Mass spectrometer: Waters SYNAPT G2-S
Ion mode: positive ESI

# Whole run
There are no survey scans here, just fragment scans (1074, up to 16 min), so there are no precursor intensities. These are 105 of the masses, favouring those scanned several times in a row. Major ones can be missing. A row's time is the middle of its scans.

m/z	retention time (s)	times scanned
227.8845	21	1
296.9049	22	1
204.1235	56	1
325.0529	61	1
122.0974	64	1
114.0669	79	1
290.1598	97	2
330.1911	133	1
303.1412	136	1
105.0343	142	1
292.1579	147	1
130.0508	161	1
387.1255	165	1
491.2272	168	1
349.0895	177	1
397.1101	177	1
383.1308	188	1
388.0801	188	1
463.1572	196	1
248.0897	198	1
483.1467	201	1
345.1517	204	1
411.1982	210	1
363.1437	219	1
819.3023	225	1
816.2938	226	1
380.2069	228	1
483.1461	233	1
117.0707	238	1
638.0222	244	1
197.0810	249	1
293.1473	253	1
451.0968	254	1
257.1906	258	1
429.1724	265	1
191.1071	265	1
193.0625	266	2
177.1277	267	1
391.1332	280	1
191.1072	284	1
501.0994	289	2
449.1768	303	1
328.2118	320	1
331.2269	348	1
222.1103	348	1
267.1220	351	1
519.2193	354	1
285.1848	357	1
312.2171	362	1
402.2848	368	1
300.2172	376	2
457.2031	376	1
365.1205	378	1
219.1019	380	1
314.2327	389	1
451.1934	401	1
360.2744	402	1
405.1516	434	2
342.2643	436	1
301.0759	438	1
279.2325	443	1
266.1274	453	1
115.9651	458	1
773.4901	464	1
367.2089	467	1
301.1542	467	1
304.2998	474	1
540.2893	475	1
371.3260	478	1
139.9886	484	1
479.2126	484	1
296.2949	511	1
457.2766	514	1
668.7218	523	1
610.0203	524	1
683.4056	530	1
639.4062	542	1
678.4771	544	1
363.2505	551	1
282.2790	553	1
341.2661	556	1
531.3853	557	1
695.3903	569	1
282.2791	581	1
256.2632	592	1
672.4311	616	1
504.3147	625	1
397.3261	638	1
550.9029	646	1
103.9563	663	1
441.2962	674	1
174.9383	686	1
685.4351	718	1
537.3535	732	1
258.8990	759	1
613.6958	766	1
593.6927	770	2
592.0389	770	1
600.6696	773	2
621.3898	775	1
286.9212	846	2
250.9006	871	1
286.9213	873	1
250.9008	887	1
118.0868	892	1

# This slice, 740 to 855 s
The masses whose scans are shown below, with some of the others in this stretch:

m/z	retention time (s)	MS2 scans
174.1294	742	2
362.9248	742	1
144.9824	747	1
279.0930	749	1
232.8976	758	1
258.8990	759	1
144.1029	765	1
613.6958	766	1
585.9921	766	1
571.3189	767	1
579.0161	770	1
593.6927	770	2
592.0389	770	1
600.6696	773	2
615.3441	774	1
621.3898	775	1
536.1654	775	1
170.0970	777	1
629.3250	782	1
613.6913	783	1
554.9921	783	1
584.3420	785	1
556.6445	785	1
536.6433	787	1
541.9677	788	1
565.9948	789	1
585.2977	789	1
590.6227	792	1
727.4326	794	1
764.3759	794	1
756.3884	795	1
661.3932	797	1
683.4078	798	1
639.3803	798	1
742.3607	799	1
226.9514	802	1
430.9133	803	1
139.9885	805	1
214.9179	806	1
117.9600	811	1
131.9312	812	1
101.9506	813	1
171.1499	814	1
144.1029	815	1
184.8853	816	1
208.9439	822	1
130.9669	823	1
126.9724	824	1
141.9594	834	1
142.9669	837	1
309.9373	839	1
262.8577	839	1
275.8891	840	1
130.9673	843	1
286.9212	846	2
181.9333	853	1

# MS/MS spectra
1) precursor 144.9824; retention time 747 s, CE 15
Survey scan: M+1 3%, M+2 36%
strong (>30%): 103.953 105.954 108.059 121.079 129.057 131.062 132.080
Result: Best ion formula, uncertain: C5H2N2NaS+. This scan alone may not settle the call. Some main peaks are unassigned, so the spectrum may be mixed.

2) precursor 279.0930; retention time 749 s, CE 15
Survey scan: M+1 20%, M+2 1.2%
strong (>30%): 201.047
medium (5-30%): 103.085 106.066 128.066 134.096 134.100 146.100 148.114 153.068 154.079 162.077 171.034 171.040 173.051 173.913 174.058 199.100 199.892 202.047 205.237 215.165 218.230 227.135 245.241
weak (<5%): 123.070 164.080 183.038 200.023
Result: [M+H]+ of C18H15OP; best candidate, uncertain: Triphenylphosphine oxide, O=P(c1ccccc1)(c1ccccc1)c1ccccc1. Class: Benzene and substituted derivatives.
Candidates for C18H15OP [M+H]+, with the chance of each:
Triphenylphosphine oxide, O=P(c1ccccc1)(c1ccccc1)c1ccccc1 0.62
other 0.38
Peak assignments:
201.047 = C12H10OP+ (C6H6 lost)

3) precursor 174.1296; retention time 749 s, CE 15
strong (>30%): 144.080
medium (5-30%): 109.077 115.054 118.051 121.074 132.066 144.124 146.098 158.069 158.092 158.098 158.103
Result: Small ions: 158.098 C11H12N+. The spectrum may be mixed.

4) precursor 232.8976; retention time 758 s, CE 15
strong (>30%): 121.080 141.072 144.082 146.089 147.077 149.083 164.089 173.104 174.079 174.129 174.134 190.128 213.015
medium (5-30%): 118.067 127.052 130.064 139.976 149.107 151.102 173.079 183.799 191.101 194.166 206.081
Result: Unknown. The spectrum may be mixed.

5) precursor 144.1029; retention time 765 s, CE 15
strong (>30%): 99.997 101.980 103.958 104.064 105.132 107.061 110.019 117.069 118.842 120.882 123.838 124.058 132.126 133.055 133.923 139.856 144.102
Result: Best ion formula, uncertain: C7H14NO2+. This scan alone may not settle the call. Some main peaks are unassigned, so the spectrum may be mixed. The spectrum may be mixed.

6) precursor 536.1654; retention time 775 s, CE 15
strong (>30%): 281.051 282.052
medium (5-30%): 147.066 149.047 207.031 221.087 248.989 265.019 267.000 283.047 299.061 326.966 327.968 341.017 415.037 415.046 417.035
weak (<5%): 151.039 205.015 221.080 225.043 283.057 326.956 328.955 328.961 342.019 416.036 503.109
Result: Likely siloxane background ion. The spectrum may be mixed.

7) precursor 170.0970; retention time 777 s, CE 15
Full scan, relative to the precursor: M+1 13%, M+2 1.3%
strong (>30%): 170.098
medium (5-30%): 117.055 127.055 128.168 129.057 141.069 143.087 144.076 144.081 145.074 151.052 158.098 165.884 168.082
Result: Composition C12H12N+; not identified further. This scan alone may not settle the call.

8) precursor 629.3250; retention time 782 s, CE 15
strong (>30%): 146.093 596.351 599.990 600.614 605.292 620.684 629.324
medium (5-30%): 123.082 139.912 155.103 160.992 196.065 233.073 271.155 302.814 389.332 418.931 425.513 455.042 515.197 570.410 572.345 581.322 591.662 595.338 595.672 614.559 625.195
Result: Precursor loses H2S to 595.338, CH4S to 581.322. The spectrum may be mixed.

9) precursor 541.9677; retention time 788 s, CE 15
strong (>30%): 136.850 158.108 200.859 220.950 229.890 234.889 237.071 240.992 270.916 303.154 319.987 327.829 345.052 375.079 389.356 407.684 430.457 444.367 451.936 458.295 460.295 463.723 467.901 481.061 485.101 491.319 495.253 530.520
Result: Likely multiply charged ion. This ion alone may not settle the call. The spectrum may be mixed.

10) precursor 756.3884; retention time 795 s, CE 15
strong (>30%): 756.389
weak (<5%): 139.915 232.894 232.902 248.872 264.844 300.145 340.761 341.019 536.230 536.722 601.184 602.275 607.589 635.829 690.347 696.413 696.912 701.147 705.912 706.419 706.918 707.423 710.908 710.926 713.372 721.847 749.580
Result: Likely multiply charged ion. This ion alone may not settle the call. The spectrum may be mixed.

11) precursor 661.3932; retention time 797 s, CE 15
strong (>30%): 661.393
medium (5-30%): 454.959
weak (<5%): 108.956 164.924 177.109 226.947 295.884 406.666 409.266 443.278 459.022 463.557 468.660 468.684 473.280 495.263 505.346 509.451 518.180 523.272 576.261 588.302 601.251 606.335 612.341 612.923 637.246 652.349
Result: Likely multiply charged ion. This ion alone may not settle the call. The spectrum may be mixed.

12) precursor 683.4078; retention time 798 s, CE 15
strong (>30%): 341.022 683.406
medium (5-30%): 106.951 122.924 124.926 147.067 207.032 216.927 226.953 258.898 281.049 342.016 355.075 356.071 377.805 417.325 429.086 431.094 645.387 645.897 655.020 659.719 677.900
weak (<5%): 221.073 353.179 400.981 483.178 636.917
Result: Likely multiply charged ion. This ion alone may not settle the call. The spectrum may be mixed.

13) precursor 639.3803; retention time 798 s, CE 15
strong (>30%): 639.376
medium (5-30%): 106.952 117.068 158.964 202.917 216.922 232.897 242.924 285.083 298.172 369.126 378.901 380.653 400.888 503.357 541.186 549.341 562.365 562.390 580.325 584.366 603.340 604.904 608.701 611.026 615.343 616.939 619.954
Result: Likely multiply charged ion. This ion alone may not settle the call. The spectrum may be mixed.

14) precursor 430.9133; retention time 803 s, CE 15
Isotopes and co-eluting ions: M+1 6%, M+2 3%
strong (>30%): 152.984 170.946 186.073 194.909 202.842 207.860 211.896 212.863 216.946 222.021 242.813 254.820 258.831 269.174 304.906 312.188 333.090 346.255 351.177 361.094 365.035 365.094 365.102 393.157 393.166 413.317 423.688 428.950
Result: Likely salt cluster ion. This scan alone may not settle the call.

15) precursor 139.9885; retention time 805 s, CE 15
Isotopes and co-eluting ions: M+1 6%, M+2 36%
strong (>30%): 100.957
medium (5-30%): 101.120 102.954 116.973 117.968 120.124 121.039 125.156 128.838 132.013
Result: Likely inorganic or metal-containing ion. This scan alone may not settle the call.

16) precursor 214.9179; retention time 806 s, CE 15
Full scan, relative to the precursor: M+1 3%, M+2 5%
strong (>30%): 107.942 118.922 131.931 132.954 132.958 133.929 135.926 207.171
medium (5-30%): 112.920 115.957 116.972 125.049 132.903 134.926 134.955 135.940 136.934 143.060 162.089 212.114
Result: Likely inorganic or metal-containing ion. This scan alone may not settle the call.

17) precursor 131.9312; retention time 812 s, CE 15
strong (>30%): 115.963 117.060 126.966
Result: Likely inorganic or metal-containing ion. This scan alone may not settle the call. The spectrum may be mixed.

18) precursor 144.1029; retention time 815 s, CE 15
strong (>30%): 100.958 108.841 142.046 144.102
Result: Best ion formula, uncertain: C7H14NO2+. This scan alone may not settle the call. Some main peaks are unassigned, so the spectrum may be mixed. The spectrum may be mixed.

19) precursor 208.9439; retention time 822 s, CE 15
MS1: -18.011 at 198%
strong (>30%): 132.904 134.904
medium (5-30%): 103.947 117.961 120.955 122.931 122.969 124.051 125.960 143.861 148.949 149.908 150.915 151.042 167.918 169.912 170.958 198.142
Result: Likely inorganic or metal-containing ion. This scan alone may not settle the call.

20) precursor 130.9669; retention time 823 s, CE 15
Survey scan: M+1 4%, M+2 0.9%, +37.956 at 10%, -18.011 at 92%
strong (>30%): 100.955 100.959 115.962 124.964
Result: Likely inorganic or metal-containing ion. This scan alone may not settle the call.

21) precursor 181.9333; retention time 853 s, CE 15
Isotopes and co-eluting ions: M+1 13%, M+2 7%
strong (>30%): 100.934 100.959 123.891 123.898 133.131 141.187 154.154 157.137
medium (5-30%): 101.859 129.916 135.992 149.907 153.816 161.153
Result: Precursor loses CH4O to 149.907.

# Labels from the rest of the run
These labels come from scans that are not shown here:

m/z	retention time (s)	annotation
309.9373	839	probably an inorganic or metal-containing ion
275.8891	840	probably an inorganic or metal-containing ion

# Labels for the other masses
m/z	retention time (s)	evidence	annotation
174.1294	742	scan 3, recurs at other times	unassigned (perhaps background, or a peak's tail)
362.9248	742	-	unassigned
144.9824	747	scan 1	tentatively C5H2N2NaS+ (the spectrum may be mixed)
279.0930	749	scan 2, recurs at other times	tentatively Triphenylphosphine oxide, C18H15OP [M+H]+, usually a lab contaminant (perhaps background, or a peak's tail)
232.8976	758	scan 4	unassigned
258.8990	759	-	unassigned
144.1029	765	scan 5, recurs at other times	tentatively C7H14NO2+ (the spectrum may be mixed) (perhaps background, or a peak's tail)
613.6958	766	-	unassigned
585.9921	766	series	probably an ethoxylated polymer, in a series with steps of C2H4O
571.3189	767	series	probably an ethoxylated polymer, in a series with steps of C2H4O
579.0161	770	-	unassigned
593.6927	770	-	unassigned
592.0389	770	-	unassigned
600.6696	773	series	probably an ethoxylated polymer, in a series with steps of C2H4O
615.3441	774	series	probably an ethoxylated polymer, in a series with steps of C2H4O
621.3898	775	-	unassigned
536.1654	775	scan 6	probably a siloxane background ion
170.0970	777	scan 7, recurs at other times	probably C12H12N+ (perhaps background, or a peak's tail)
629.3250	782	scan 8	unassigned
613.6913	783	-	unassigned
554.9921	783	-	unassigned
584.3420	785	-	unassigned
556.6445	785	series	probably an ethoxylated polymer, in a series with steps of C2H4O
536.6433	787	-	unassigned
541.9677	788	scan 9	probably a multiply charged ion, in a PEG-type series, so probably a contaminant
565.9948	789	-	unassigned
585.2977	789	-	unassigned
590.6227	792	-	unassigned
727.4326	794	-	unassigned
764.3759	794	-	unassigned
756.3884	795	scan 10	probably a multiply charged ion
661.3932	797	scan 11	probably a multiply charged ion
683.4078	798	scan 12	probably a multiply charged ion
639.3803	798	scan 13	probably a multiply charged ion
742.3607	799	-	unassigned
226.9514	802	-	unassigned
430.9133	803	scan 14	probably a salt cluster ion
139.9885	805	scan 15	probably an inorganic or metal-containing ion
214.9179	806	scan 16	probably an inorganic or metal-containing ion
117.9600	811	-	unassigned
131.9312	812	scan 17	probably an inorganic or metal-containing ion
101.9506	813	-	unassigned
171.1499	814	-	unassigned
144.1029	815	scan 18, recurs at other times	tentatively C7H14NO2+ (the spectrum may be mixed) (perhaps background, or a peak's tail)
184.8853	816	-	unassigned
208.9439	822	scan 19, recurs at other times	probably an inorganic or metal-containing ion (perhaps background, or a peak's tail)
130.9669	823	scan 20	probably an inorganic or metal-containing ion
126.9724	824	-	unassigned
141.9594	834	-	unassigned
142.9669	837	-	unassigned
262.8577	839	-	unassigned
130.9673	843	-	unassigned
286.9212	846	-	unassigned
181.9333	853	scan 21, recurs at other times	unassigned (perhaps background, or a peak's tail)